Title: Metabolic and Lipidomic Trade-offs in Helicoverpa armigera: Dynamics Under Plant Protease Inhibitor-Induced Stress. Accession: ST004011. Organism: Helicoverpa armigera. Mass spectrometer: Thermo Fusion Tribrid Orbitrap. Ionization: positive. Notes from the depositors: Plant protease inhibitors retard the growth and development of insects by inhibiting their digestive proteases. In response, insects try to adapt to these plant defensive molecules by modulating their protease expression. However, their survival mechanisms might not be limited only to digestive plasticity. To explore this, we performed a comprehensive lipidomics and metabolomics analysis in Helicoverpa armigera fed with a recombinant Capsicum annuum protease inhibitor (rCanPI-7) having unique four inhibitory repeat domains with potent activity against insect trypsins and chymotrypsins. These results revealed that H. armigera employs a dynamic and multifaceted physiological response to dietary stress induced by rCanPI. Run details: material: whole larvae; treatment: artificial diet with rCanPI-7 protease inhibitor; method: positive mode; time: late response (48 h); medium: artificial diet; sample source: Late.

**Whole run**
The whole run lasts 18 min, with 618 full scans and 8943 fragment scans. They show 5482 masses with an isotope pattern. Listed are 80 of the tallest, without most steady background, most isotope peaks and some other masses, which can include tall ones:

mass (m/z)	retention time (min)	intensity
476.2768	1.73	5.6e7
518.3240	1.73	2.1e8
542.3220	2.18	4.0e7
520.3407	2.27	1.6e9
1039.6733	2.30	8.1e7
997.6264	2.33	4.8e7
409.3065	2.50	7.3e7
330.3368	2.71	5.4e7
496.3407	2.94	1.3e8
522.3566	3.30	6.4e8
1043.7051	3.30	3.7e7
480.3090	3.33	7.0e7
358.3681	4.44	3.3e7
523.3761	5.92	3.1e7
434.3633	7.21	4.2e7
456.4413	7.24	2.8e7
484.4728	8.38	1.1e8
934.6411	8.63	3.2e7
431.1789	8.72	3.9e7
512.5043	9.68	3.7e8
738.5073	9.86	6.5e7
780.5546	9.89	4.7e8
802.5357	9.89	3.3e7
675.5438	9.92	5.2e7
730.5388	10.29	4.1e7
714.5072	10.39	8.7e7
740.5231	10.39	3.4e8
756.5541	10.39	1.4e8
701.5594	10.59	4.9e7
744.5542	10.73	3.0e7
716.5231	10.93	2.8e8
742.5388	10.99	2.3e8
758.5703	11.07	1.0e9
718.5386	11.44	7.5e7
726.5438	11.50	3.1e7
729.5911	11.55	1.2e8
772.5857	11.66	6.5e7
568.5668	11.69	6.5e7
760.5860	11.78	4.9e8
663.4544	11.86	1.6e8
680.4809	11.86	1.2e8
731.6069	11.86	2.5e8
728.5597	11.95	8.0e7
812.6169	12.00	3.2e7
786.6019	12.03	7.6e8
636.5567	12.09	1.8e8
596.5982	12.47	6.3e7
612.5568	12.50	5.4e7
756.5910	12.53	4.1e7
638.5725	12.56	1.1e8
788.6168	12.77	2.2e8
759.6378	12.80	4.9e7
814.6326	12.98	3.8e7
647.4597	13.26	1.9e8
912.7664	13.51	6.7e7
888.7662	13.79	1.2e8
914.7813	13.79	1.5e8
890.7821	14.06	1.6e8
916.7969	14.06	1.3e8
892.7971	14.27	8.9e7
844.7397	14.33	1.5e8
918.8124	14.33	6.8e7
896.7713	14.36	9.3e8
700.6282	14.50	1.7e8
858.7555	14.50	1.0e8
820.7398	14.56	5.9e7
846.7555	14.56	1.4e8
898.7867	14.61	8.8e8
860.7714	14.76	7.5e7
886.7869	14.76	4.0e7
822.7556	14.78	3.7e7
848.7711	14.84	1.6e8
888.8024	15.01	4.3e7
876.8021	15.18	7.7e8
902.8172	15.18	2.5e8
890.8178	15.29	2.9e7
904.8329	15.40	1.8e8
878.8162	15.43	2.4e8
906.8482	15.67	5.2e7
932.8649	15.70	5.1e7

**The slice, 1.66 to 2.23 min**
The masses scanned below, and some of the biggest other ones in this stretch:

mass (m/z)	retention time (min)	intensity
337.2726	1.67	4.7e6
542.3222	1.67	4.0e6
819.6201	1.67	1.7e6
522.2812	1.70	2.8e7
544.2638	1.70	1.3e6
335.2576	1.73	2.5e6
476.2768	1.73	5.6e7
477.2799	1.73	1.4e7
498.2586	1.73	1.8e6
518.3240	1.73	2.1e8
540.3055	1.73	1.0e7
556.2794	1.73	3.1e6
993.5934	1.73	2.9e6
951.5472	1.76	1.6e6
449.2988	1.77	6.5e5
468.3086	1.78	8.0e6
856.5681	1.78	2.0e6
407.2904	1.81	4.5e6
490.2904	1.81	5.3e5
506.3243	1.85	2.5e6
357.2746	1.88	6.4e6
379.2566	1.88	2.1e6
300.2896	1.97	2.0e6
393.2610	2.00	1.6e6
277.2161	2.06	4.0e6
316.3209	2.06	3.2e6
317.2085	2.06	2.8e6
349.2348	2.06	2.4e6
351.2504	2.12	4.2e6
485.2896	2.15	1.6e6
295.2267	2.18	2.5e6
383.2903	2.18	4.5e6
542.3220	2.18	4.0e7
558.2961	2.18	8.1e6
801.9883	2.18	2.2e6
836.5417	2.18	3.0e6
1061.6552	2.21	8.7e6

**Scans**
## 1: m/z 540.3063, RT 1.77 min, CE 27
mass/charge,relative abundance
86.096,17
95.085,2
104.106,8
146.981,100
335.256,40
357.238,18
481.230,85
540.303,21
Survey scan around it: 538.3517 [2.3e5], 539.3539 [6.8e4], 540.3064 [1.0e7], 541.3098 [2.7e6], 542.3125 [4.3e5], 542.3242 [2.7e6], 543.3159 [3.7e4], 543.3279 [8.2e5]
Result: Composition C26H48NNaO7P+; not identified further. Class: Glycerophospholipids.
Fragment ions: 540.303 = C26H48NNaO7P+ (precursor); 481.230 = C23H39NaO7P+ (C3H9N lost); 335.256 = C21H35O3+; 146.981 = C2H5NaO4P+; 104.106 = C5H14NO+; 86.096 = C5H12N+

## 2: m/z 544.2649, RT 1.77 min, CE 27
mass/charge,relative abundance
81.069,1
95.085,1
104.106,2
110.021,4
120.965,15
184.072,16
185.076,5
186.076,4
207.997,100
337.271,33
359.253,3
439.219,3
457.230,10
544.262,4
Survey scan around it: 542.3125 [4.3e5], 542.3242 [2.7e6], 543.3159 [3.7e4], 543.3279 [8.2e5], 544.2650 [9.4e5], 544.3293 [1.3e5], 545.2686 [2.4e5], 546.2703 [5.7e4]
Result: Composition C24H44NNaO9P+; not identified further. Another ion of the same compound would help confirm this.
Fragment ions: 544.262 = C24H44NNaO9P+ (precursor); 457.230 = C21H39NaO7P+ (C3H5NO2 lost); 337.271 = C21H37O3+; 207.997 = C3H8NNaO6P+; 110.021 = C3H5NNaO2+

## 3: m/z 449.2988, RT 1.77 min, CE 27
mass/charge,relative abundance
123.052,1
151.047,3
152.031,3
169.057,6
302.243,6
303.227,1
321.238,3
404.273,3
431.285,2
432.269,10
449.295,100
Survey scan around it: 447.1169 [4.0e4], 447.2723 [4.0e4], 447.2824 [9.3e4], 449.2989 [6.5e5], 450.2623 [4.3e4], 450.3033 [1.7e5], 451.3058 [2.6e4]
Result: Likely formula C23H42N2O5 ([M+Na]+, ion C23H42N2NaO5+). Class: Carboxylic acids and derivatives.
Fragment ions: 449.295 = C23H42N2NaO5+ (precursor); 432.269 = C23H39NNaO5+ (NH3 lost); 431.285 = C23H40N2NaO4+ (H2O lost); 404.273 = C22H39NNaO4+ (CH3NO lost); 321.238 = C18H34NaO3+ (C5H8N2O2 lost); 302.243 = C18H33NNaO+ (C5H9NO4 lost); 169.057 = C5H10N2NaO3+; 152.031 = C5H7NNaO3+; 151.047 = C5H8N2NaO2+; 123.052 = C4H8N2NaO+
Possible structures for C23H42N2O5 [M+Na]+ (probability): CCCCCCCCCC(=O)CCCCCCCC(=O)NC(CCC(N)=O)C(=O)O (in silico), p=0.04; CCCCCCCC(=O)CCCCCCCCCC(=O)NC(CCC(N)=O)C(=O)O (in silico), p=0.03; CCCCCCCCC(=O)CCCCCCCCC(=O)NC(CCC(N)=O)C(=O)O (in silico), p=0.03; something else, p=0.90

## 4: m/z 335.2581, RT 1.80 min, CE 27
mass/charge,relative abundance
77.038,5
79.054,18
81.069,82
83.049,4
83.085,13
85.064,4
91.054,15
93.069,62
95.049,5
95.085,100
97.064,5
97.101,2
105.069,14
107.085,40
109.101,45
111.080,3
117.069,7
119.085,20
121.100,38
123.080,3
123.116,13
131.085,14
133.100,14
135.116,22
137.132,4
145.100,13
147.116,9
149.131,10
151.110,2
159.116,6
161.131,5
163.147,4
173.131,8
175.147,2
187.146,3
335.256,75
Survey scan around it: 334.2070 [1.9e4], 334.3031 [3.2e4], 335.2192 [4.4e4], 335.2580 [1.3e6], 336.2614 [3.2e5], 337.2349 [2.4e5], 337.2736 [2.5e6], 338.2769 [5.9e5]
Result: Composition C21H35O3+; not identified further. Possibly formed in the source.
Fragment ions: 335.256 = C21H35O3+ (precursor); 173.131 = C13H17+ (C8H18O3 lost); 161.131 = C12H17+ (C9H18O3 lost); 159.116 = C12H15+ (C9H20O3 lost); 149.131 = C11H17+ (C10H18O3 lost); 147.116 = C11H15+ (C10H20O3 lost); 145.100 = C11H13+ (C10H22O3 lost); 135.116 = C10H15+; 133.100 = C10H13+; 131.085 = C10H11+; 123.116 = C9H15+; 121.100 = C9H13+; 119.085 = C9H11+; 117.069 = C9H9+; 109.101 = C8H13+; 107.085 = C8H11+; 105.069 = C8H9+; 97.064 = C6H9O+; 95.085 = C7H11+; 95.049 = C6H7O+; 93.069 = C7H9+; 91.054 = C7H7+; 83.085 = C6H11+; 81.069 = C6H9+; 79.054 = C6H7+; 77.038 = C6H5+

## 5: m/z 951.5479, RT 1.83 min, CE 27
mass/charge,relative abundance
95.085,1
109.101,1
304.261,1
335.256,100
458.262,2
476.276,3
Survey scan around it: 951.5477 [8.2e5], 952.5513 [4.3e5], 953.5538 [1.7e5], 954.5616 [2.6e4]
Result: [2M+H]+ of LPE 18:3, C23H42NO7P. Another ion of the same compound would help confirm this.
Fragment ions: 335.256 = C21H35O3+

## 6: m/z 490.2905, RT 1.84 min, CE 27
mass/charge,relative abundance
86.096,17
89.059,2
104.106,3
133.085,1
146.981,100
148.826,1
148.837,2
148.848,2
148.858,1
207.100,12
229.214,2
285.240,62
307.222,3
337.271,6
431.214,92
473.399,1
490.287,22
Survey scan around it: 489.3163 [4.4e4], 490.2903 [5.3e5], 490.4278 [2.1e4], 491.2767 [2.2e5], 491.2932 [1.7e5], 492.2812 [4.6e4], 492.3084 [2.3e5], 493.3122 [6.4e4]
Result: Probably LPC 14:0, C22H46NO7P, as [M+Na]+. Another ion of the same compound would help confirm this.
Fragment ions: 490.287 = C22H46NNaO7P+ (precursor); 431.214 = C19H37NaO7P+ (C3H9N lost); 337.271 = C21H37O3+; 285.240 = C17H33O3+; 207.100 = C12H15O3+; 146.981 = C2H5NaO4P+; 86.096 = C5H12N+

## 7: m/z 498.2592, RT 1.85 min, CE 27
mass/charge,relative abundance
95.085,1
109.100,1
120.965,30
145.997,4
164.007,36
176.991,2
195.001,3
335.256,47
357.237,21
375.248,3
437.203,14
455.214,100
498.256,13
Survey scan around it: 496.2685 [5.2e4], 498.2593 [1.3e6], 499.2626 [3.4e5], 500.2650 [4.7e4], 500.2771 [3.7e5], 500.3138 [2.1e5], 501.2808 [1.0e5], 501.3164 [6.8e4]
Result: Likely formula C23H42NO7P ([M+Na]+, ion C23H42NNaO7P+).
Fragment ions: 498.256 = C23H42NNaO7P+ (precursor); 455.214 = C21H37NaO7P+ (C2H5N lost); 437.203 = C21H35NaO6P+ (C2H7NO lost); 357.237 = C21H34NaO3+ (C2H8NO4P lost); 335.256 = C21H35O3+ (C2H7NNaO4P lost); 164.007 = C2H8NNaO4P+

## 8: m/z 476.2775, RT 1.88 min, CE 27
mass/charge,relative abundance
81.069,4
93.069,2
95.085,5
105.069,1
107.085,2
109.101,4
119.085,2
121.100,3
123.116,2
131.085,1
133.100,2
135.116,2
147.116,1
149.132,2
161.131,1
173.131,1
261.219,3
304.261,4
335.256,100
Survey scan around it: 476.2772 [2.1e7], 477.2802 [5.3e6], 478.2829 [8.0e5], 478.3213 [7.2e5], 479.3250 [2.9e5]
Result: Appears at about the same time as scan 5, and the two masses fit one molecule, C23H42NO7P, as [2M+H]+ there and [M+H]+ here. LPE 18:3, C23H42NO7P, [M+H]+; lysophosphatidylethanolamine by its class-specific fragments.
Fragment ions: 335.256 = C21H35O3+ (C2H8NO4P lost); 95.085 = C7H11+; 81.069 = C6H9+

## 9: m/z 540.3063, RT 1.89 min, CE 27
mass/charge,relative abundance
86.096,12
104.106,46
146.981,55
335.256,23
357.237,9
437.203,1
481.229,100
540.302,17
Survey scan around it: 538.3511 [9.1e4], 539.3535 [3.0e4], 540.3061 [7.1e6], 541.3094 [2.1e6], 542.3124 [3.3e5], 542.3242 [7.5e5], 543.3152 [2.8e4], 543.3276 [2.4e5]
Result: Composition C26H48NNaO7P+; not identified further. Class: Glycerophospholipids.
Fragment ions: 540.302 = C26H48NNaO7P+ (precursor); 481.229 = C23H39NaO7P+ (C3H9N lost); 335.256 = C21H35O3+; 146.981 = C2H5NaO4P+; 104.106 = C5H14NO+; 86.096 = C5H12N+

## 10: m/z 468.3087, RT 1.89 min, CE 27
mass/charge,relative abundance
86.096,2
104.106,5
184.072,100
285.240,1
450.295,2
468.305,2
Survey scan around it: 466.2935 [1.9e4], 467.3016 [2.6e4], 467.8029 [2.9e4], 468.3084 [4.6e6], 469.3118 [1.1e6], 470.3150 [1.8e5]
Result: Comes out with scan 6, and the two masses fit one molecule, C22H46NO7P, as [M+Na]+ there and [M+H]+ here. [M+H]+ of LPC 14:0, C22H46NO7P (rule-based lipid annotation).
Fragment ions: 468.305 = C22H47NO7P+ (precursor); 184.072 = C5H15NO4P+; 104.106 = C5H14NO+

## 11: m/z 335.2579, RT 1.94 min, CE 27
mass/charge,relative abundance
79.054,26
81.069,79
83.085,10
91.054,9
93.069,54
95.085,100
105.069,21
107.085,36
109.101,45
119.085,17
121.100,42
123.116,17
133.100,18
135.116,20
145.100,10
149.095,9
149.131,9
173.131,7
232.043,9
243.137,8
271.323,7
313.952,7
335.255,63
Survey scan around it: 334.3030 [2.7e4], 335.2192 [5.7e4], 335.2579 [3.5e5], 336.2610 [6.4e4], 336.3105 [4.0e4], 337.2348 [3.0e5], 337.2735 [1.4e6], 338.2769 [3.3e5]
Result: Composition C21H35O3+; not identified further.
Fragment ions: 335.255 = C21H35O3+ (precursor); 173.131 = C13H17+ (C8H18O3 lost); 149.131 = C11H17+ (C10H18O3 lost); 149.095 = C10H13O+ (C11H22O2 lost); 145.100 = C11H13+ (C10H22O3 lost); 135.116 = C10H15+; 133.100 = C10H13+; 123.116 = C9H15+; 121.100 = C9H13+; 119.085 = C9H11+; 109.101 = C8H13+; 107.085 = C8H11+; 105.069 = C8H9+; 95.085 = C7H11+; 93.069 = C7H9+; 91.054 = C7H7+; 83.085 = C6H11+; 81.069 = C6H9+; 79.054 = C6H7+

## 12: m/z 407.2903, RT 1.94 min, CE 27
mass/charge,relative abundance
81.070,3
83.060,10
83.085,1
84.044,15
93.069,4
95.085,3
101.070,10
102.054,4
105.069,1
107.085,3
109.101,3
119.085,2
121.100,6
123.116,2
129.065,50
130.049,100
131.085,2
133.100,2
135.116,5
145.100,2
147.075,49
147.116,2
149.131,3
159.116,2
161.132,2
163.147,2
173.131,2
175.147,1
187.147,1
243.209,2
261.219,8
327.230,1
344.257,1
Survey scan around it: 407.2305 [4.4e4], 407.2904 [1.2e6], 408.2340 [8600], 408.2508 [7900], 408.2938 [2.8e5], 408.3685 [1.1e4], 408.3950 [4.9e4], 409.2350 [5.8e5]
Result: Lipid FA 18:3 amide of glutamine (C23H38N2O4, [M+H]+), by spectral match. Belongs to N-acyl amide.
Fragment ions: 261.219 = C18H29O+ (C5H10N2O3 lost); 243.209 = C18H27+ (C5H12N2O4 lost); 187.147 = C14H19+; 175.147 = C13H19+; 173.131 = C13H17+; 163.147 = C12H19+; 159.116 = C12H15+; 149.131 = C11H17+; 147.116 = C11H15+; 147.075 = C5H11N2O3+; 145.100 = C11H13+; 135.116 = C10H15+; 133.100 = C10H13+; 131.085 = C10H11+; 130.049 = C5H8NO3+; 129.065 = C5H9N2O2+; 123.116 = C9H15+; 121.100 = C9H13+; 119.085 = C9H11+; 109.101 = C8H13+; 107.085 = C8H11+; 105.069 = C8H9+; 102.054 = C4H8NO2+; 101.070 = C4H9N2O+; 95.085 = C7H11+; 93.069 = C7H9+; 84.044 = C4H6NO+; 83.060 = C4H7N2+; 81.070 = C6H9+

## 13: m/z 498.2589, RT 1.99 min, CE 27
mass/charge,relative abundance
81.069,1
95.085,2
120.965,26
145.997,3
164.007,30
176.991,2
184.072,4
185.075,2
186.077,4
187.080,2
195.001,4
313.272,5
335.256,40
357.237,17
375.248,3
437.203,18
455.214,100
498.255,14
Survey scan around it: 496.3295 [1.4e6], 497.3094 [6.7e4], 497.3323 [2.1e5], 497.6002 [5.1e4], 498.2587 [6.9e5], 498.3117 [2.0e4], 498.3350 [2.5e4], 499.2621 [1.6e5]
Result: Likely formula C23H42NO7P ([M+Na]+, ion C23H42NNaO7P+). Class: Glycerophospholipids.
Fragment ions: 498.255 = C23H42NNaO7P+ (precursor); 455.214 = C21H37NaO7P+ (C2H5N lost); 437.203 = C21H35NaO6P+ (C2H7NO lost); 357.237 = C21H34NaO3+ (C2H8NO4P lost); 335.256 = C21H35O3+ (C2H7NNaO4P lost); 313.272 = C19H37O3+ (C4H5NNaO4P lost); 164.007 = C2H8NNaO4P+

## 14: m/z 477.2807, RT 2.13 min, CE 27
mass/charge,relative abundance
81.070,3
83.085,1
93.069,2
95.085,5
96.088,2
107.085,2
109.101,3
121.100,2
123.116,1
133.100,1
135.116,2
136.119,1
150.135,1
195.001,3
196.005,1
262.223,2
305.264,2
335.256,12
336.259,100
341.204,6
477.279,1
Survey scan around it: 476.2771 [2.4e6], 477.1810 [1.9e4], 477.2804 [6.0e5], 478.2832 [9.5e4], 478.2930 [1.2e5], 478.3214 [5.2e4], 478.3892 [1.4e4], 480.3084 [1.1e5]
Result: Composition C23H43NO7P+; not identified further. The selected precursor is its M+1 isotope peak.

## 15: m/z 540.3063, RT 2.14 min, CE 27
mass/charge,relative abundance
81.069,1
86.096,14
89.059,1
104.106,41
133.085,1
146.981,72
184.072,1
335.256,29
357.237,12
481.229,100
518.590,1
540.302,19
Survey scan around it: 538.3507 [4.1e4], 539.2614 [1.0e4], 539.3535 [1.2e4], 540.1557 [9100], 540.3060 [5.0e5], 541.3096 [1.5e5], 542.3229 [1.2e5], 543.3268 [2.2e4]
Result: A weak lead: LPC 18:3, C26H48NO7P, [M+Na]+.
Fragment ions: 540.302 = C26H48NNaO7P+ (precursor); 481.229 = C23H39NaO7P+ (C3H9N lost); 335.256 = C21H35O3+; 146.981 = C2H5NaO4P+; 104.106 = C5H14NO+; 86.096 = C5H12N+

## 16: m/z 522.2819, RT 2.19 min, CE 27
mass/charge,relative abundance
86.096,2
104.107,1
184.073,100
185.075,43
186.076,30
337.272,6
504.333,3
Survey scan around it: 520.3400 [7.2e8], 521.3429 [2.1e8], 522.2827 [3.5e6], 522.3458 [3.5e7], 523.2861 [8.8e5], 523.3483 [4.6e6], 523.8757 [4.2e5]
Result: A weak lead: LPS 18:2, C24H44NO9P, [M+H]+. A better scan would help confirm this. The spectrum may be mixed.
Fragment ions: 337.272 = C21H37O3+ (C3H8NO6P lost); 184.073 = C5H15NO4P+

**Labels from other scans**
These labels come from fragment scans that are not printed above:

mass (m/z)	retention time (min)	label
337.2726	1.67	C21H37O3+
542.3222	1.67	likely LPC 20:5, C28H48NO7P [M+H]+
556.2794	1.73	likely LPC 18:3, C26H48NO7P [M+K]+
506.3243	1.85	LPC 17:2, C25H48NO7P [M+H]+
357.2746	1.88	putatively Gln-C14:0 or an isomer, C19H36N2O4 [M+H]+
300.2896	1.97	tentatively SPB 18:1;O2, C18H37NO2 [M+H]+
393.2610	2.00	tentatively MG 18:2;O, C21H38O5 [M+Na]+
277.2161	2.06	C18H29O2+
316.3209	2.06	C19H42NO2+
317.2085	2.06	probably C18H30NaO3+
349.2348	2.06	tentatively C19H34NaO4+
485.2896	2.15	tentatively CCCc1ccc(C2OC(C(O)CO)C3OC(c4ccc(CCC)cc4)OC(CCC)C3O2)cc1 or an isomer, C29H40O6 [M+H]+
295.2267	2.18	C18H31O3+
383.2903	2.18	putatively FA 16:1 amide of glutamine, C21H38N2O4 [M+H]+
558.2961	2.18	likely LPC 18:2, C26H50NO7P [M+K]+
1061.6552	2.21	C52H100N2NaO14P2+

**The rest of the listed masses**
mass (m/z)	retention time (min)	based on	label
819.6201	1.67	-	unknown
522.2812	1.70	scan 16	tentatively LPS 18:2, C24H44NO9P [M+H]+ (the spectrum may be mixed)
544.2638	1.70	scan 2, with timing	probably [M+Na]+ of the molecule that gives 522.2812 (tentatively LPS 18:2)
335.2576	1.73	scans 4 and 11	C21H35O3+
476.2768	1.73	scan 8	LPE 18:3, C23H42NO7P [M+H]+
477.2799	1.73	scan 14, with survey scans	probably an isotope peak of 476.2768
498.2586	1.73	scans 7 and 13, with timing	probably [M+Na]+ of the molecule that gives 476.2768 (LPE 18:3)
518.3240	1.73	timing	probably [M+H]+ of the molecule that gives 556.2794 (likely LPC 18:3)
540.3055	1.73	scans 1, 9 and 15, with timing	probably [M+Na]+ of the molecule that gives 556.2794 (likely LPC 18:3)
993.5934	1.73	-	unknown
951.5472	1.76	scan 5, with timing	probably [2M+H]+ of the molecule that gives 476.2768 (LPE 18:3)
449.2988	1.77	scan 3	probably C23H42N2O5 [M+Na]+
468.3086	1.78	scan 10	LPC 14:0, C22H46NO7P [M+H]+
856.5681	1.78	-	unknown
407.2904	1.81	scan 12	putatively FA 18:3 amide of glutamine, C23H38N2O4 [M+H]+
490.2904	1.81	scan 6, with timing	probably [M+Na]+ of the molecule that gives 468.3086 (LPC 14:0)
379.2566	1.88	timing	probably [M+Na]+ of the molecule that gives 357.2746 (putatively Gln-C14:0 or an isomer)
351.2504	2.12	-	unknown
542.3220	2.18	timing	probably [M+Na]+ of the molecule that gives 558.2961 (likely LPC 18:2)
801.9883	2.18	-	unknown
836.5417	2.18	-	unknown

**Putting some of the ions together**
- At 1.70 min, 2 masses probably come from one molecule, tentatively LPS 18:2 (C24H44NO9P): 522.2812 [M+H]+ and 544.2638 [M+Na]+.
- At 1.73 min, 3 masses probably come from one molecule, LPE 18:3 (C23H42NO7P): 476.2768 [M+H]+, 498.2586 [M+Na]+ and 951.5472 [2M+H]+.
- At 1.73 min, 3 masses probably come from one molecule, likely LPC 18:3 (C26H48NO7P): 556.2794 [M+K]+, 518.3240 [M+H]+ and 540.3055 [M+Na]+.
- At 1.78 min, 2 masses probably come from one molecule, LPC 14:0 (C22H46NO7P): 468.3086 [M+H]+ and 490.2904 [M+Na]+.
- At 1.88 min, 2 masses probably come from one molecule, putatively Gln-C14:0 or an isomer (C19H36N2O4): 357.2746 [M+H]+ and 379.2566 [M+Na]+.
- At 2.18 min, 2 masses probably come from one molecule, likely LPC 18:2 (C26H50NO7P): 558.2961 [M+K]+ and 542.3220 [M+Na]+.